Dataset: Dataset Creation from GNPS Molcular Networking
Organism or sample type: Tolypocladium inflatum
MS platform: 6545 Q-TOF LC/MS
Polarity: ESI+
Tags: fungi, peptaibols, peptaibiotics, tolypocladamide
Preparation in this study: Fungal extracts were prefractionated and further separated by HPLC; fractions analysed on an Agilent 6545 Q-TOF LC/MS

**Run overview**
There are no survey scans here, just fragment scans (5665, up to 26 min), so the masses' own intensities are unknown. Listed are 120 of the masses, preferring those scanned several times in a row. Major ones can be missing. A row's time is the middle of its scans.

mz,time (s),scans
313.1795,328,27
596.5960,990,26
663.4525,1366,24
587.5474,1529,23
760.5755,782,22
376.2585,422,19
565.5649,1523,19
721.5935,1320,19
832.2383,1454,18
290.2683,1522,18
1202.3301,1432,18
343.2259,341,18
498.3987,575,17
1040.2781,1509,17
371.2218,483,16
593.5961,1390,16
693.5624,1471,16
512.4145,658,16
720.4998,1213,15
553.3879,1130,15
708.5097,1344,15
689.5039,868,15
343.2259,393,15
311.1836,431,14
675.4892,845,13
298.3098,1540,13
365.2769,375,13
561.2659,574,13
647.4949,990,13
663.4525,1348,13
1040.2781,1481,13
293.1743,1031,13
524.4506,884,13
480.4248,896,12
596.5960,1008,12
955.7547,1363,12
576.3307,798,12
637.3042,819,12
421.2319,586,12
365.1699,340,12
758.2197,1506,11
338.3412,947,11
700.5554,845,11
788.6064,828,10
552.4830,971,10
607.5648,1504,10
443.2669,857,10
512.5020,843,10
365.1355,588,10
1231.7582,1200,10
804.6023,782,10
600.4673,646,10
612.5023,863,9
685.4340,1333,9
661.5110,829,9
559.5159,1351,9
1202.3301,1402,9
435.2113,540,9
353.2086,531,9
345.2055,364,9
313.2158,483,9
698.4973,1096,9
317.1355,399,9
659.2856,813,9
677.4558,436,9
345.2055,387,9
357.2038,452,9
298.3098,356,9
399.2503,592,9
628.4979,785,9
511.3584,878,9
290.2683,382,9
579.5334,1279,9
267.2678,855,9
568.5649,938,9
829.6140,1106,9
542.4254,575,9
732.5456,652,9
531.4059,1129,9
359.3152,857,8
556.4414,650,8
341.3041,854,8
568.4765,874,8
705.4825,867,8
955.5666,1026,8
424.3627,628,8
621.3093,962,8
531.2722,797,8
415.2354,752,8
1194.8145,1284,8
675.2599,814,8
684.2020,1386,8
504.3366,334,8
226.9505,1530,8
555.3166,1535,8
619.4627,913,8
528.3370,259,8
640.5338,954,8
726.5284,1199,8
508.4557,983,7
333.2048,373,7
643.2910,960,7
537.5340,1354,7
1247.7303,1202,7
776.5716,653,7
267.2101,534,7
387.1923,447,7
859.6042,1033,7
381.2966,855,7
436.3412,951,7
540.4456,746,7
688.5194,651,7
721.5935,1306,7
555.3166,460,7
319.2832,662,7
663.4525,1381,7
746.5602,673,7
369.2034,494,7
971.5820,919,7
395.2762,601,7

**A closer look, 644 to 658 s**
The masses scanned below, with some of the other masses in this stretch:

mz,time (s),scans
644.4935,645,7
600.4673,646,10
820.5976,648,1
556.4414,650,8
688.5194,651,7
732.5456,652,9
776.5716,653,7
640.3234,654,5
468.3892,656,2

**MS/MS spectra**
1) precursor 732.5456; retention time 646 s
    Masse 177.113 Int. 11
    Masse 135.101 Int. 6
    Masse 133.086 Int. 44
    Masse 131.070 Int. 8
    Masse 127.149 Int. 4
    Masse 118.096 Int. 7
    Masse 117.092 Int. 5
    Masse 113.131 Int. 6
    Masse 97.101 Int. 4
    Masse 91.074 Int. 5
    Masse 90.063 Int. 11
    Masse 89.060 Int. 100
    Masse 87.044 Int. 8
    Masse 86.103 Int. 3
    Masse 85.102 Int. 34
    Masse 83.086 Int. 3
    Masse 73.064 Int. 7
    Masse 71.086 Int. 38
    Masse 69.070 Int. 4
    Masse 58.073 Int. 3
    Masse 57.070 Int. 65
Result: Ion C36H78NO13+, likely [M+NH4]+ of C36H74O13; structure open. Estimated probability 0.90. Likely class: Organooxygen compounds.
Assigned peaks: 177.113 C8H17O4+ | 135.101 C6H15O3+ | 133.086 C6H13O3+ | 131.070 C6H11O3+ | 113.131 C8H17+ | 97.101 C7H13+ | 89.060 C4H9O2+ | 87.044 C4H7O2+ | 85.102 C6H13+ | 73.064 C4H9O+ | 71.086 C5H11+ | 69.070 C5H9+ | 57.070 C4H9+
Chance of each structure for C36H74O13 [M+NH4]+: CCCCCCCCCCCCOCCOCCOCCOCCOCCOCCOCCOCCOCCOCCOCCOCCO, p=46% | none of these, p=54%

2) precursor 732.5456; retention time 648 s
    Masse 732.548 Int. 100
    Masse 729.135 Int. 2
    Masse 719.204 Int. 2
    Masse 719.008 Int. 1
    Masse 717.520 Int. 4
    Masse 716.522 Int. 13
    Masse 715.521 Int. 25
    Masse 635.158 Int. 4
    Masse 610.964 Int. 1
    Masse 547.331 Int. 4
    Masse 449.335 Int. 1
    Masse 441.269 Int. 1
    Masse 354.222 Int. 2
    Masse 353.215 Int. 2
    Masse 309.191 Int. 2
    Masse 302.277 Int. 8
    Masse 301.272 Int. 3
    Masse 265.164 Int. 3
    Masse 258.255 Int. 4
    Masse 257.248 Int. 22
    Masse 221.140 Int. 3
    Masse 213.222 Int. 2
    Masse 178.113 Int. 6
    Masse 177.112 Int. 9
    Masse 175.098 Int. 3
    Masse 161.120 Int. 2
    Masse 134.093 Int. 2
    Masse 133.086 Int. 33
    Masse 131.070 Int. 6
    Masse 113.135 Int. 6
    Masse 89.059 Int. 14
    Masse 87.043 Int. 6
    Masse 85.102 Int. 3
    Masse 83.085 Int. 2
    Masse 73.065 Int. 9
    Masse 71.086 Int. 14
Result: Tentatively CCCCCCCCCCCCOCCOCCOCCOCCOCCOCCOCCOCCOCCOCCOCCOCCO or a related isomer (C36H74O13, [M+NH4]+). Estimated probability 0.51. Likely class: Organooxygen compounds.
Assigned peaks: 732.548 C36H78NO13+ precursor | 715.521 C36H75O13+ (loss of NH3) | 547.331 C24H51O13+ | 353.215 C16H33O8+ | 309.191 C14H29O7+ | 301.272 C18H37O3+ | 265.164 C12H25O6+ | 257.248 C16H33O2+ | 213.222 C14H29O+ | 177.112 C8H17O4+ | 133.086 C6H13O3+ | 131.070 C6H11O3+ | 89.059 C4H9O2+ | 85.102 C6H13+ | 83.085 C6H11+ | 73.065 C4H9O+ | 71.086 C5H11+
Chance of each structure for C36H74O13 [M+NH4]+: CCCCCCCCCCCCOCCOCCOCCOCCOCCOCCOCCOCCOCCOCCOCCOCCO, p=42% | none of these, p=58%

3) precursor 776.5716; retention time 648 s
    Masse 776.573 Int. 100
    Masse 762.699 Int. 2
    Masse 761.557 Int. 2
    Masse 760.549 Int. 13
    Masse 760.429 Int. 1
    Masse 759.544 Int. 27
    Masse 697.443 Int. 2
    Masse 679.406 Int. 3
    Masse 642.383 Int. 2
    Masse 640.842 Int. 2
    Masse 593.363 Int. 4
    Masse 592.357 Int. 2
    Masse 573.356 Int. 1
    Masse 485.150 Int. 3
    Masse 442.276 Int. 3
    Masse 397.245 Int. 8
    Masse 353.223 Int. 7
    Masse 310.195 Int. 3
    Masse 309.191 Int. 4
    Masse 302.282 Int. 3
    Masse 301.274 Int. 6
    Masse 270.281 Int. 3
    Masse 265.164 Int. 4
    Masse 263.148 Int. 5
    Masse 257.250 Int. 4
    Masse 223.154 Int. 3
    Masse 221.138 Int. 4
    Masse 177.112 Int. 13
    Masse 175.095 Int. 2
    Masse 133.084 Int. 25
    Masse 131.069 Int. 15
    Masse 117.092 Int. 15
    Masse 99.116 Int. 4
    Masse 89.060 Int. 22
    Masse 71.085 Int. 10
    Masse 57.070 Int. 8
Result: Ion formula probably C38H82NO14+. Estimated probability 0.74.
Assigned peaks: 776.573 C38H82NO14+ precursor | 759.544 C38H79O14+ (loss of NH3) | 309.191 C14H29O7+ | 302.282 C21H36N+ | 301.274 C18H37O3+ | 265.164 C12H25O6+ | 263.148 C12H23O6+ | 223.154 C10H23O5+ | 221.138 C10H21O5+ | 177.112 C8H17O4+ | 131.069 C6H11O3+ | 99.116 C7H15+ | 89.060 C4H9O2+ | 71.085 C5H11+ | 57.070 C4H9+

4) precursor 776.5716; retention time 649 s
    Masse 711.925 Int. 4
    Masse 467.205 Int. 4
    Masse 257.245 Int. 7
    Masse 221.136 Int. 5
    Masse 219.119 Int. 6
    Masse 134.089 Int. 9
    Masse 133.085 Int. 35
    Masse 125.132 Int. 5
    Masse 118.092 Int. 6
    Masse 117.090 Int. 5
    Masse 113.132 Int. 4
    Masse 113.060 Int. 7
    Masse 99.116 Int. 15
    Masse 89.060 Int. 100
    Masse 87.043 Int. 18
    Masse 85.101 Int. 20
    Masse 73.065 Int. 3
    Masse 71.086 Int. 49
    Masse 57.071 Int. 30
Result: Ion C38H82NO14+, likely [M+NH4]+ of C38H78O14; structure open. Estimated probability 0.91. Likely class: Organooxygen compounds.
Assigned peaks: 133.085 C6H13O3+ | 125.132 C9H17+ | 117.090 C6H13O2+ | 113.132 C8H17+ | 113.060 C6H9O2+ | 99.116 C7H15+ | 89.060 C4H9O2+ | 87.043 C4H7O2+ | 85.101 C6H13+ | 71.086 C5H11+ | 57.071 C4H9+
Chance of each structure for C38H78O14 [M+NH4]+: CCCCCCCCCCCCOCCOCCOCCOCCOCCOCCOCCOCCOCCOCCOCCOCCOCCO, p=47% | none of these, p=53%

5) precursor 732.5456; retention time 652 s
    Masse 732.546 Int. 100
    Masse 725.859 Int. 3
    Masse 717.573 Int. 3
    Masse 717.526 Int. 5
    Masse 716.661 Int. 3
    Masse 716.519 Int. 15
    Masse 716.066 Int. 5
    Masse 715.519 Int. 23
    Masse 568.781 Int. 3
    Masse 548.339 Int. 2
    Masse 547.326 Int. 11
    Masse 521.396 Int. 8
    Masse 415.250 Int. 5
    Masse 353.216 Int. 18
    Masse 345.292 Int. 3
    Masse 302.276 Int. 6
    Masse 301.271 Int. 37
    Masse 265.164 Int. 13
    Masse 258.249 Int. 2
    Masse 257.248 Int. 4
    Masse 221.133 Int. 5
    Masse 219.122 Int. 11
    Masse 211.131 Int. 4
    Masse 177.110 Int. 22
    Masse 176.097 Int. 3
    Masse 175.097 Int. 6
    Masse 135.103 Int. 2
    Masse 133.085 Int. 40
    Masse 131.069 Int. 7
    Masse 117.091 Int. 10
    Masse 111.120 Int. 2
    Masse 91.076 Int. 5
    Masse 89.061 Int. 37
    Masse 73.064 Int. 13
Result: Ion formula probably C36H78NO13+. A better scan would help confirm this.

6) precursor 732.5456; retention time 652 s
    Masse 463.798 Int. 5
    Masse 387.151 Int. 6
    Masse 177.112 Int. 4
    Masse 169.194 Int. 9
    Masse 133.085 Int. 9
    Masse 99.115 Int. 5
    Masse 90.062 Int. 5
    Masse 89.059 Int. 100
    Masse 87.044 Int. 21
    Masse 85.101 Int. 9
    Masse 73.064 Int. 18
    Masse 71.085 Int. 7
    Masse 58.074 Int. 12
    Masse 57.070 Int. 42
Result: Ion C36H78NO13+, likely [M+NH4]+ of C36H74O13; structure open. Estimated probability 0.95. Likely class: Organooxygen compounds.
Assigned peaks: 387.151 C14H27O12+ | 177.112 C8H17O4+ | 169.194 C12H25+ | 133.085 C6H13O3+ | 89.059 C4H9O2+ | 87.044 C4H7O2+ | 85.101 C6H13+ | 73.064 C4H9O+ | 71.085 C5H11+ | 57.070 C4H9+
Chance of each structure for C36H74O13 [M+NH4]+: CCCCCCCCCCCCOCCOCCOCCOCCOCCOCCOCCOCCOCCOCCOCCOCCO, p=45% | none of these, p=55%

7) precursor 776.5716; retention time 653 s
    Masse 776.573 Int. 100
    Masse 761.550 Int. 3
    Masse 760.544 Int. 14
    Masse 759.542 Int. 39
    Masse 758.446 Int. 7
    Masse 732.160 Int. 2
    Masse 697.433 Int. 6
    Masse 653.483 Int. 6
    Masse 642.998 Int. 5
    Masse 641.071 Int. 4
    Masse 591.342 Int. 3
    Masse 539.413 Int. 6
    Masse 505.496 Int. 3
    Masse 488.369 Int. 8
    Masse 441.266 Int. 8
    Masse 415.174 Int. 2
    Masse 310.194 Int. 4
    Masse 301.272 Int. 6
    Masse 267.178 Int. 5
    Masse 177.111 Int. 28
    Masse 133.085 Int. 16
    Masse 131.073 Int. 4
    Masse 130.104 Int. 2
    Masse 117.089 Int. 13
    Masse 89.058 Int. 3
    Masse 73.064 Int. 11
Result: Ion formula probably C38H82NO14+. Estimated probability 0.57.
Assigned peaks: 776.573 C38H82NO14+ precursor | 759.542 C38H79O14+ (loss of NH3) | 539.413 C28H59O9+ | 301.272 C18H37O3+ | 267.178 C12H27O6+ | 177.111 C8H17O4+ | 133.085 C6H13O3+ | 73.064 C4H9O+

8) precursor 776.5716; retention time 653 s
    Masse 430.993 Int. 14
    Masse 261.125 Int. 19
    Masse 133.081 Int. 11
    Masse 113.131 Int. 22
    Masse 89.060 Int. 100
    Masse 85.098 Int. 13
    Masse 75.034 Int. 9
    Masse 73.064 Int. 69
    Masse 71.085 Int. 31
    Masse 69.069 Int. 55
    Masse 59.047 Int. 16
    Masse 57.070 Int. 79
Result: Tentatively CCCCCCCCCCCCOCCOCCOCCOCCOCCOCCOCCOCCOCCOCCOCCOCCOCCO or a related isomer (C38H78O14, [M+NH4]+). A better scan would help confirm this. Estimated probability 0.66.
Assigned peaks: 89.060 C4H9O2+ | 73.064 C4H9O+ | 71.085 C5H11+ | 69.069 C5H9+ | 57.070 C4H9+

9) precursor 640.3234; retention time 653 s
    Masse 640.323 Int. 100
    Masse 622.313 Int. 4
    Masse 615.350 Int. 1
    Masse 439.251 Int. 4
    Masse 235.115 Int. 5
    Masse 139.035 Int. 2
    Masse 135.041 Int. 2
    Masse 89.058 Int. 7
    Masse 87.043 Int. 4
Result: Level 4: C32H42FN7O6 | [M+H]+.
Assigned peaks: 640.323 C32H43FN7O6+ precursor | 622.313 C32H41FN7O5+ (loss of H2O) | 235.115 C6H15N6O4+

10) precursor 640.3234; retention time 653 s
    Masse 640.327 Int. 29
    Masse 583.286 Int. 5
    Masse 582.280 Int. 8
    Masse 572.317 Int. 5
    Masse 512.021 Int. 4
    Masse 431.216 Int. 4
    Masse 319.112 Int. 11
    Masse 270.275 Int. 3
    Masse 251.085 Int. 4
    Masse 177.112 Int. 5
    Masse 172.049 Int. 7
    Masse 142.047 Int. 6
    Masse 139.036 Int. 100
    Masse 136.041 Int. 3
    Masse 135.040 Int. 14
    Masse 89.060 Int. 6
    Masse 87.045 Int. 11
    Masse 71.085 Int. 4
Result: Fragments with one fitting formula: 89.060 C4H9O2+, 87.045 C4H7O2+.

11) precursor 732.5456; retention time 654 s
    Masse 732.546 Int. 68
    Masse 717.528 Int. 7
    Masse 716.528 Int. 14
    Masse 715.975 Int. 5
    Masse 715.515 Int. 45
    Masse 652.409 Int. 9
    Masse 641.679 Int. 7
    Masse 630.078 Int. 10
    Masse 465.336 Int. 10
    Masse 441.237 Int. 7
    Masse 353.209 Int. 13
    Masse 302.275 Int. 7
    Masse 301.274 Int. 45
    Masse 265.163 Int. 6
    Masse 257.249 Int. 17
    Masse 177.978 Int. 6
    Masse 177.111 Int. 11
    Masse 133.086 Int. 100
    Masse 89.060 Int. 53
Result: Ion C36H78NO13+, likely [M+NH4]+ of C36H74O13; structure open. Estimated probability 0.74. Likely class: Organooxygen compounds.
Assigned peaks: 732.546 C36H78NO13+ precursor | 715.515 C36H75O13+ (loss of NH3) | 353.209 C23H29O3+ | 301.274 C18H37O3+ | 265.163 C12H25O6+ | 177.111 C8H17O4+ | 133.086 C6H13O3+ | 89.060 C4H9O2+
Chance of each structure for C36H74O13 [M+NH4]+: CCCCCCCCCCCCOCCOCCOCCOCCOCCOCCOCCOCCOCCOCCOCCOCCO, p=38% | none of these, p=62%

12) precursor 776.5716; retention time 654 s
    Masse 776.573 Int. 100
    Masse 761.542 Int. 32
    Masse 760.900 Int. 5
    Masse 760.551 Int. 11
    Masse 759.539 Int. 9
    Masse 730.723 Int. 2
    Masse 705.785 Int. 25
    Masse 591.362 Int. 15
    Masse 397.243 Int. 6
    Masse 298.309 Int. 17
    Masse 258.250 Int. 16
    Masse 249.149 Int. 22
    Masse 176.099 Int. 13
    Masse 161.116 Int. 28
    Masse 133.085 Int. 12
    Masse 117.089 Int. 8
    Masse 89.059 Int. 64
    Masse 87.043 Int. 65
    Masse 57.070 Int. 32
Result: Ion formula probably C38H82NO14+. A better scan would help confirm this. Estimated probability 0.77.
Assigned peaks: 776.573 C38H82NO14+ precursor | 397.243 C18H37O9+ | 298.309 C19H40NO+ | 249.149 C15H21O3+ | 161.116 C8H17O3+ | 89.059 C4H9O2+ | 87.043 C4H7O2+ | 57.070 C4H9+

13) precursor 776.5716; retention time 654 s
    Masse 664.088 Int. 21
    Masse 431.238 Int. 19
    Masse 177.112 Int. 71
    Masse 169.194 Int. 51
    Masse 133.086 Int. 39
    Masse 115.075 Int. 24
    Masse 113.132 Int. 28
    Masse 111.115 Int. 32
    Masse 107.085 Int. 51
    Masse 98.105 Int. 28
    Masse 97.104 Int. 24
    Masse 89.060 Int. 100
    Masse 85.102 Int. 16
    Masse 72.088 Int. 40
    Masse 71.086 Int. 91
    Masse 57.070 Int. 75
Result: [M+NH4]+ of C38H78O14; probably CCCCCCCCCCCCOCCOCCOCCOCCOCCOCCOCCOCCOCCOCCOCCOCCOCCO or a near isomer. Estimated probability 0.72.
Assigned peaks: 177.112 C8H17O4+ | 169.194 C12H25+ | 133.086 C6H13O3+ | 115.075 C6H11O2+ | 113.132 C8H17+ | 107.085 C8H11+ | 89.060 C4H9O2+ | 71.086 C5H11+ | 57.070 C4H9+

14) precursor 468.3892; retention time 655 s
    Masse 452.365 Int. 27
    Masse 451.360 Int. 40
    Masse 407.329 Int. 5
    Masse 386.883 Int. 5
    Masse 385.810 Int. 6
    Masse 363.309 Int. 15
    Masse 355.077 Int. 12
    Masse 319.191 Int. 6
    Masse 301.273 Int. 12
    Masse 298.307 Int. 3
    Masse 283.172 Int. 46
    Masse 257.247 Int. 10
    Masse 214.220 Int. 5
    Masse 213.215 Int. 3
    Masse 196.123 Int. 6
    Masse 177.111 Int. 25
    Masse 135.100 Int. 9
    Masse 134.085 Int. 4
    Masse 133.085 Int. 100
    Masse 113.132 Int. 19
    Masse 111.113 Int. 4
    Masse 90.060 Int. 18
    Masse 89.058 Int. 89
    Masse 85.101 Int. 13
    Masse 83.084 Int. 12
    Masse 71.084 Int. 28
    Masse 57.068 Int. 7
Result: Ion formula C24H54NO7+; adduct and structure open. A better scan would help confirm this.

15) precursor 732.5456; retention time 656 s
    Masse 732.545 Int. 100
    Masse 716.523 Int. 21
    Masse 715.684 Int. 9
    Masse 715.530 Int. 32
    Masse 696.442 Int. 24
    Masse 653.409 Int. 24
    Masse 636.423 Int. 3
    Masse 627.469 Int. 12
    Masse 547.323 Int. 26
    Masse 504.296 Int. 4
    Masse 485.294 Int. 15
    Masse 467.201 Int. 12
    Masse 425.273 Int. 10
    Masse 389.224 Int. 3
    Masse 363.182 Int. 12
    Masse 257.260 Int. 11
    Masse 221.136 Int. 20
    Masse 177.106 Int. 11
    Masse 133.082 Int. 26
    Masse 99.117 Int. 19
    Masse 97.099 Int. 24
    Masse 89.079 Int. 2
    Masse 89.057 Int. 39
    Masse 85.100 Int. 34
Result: Ion C36H78NO13+, likely [M+NH4]+ of C36H74O13; structure open.

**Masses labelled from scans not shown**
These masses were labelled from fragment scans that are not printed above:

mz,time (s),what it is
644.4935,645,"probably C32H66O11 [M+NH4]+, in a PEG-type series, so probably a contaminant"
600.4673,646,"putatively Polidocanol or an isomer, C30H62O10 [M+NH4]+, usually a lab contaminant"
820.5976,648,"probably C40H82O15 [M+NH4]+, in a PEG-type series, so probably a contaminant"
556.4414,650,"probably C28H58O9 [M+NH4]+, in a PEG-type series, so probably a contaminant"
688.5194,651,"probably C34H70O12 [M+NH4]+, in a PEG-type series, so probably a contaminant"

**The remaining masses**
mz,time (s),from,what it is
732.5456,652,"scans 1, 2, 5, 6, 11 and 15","tentatively CCCCCCCCCCCCOCCOCCOCCOCCOCCOCCOCCOCCOCCOCCOCCOCCO or an isomer, C36H74O13 [M+NH4]+, usually a lab contaminant"
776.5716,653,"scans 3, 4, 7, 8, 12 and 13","likely CCCCCCCCCCCCOCCOCCOCCOCCOCCOCCOCCOCCOCCOCCOCCOCCOCCO or an isomer, C38H78O14 [M+NH4]+, usually a lab contaminant"
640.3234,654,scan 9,probably C32H42FN7O6 [M+H]+
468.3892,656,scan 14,"probably C24H54NO7+, in a PEG-type series, so probably a contaminant"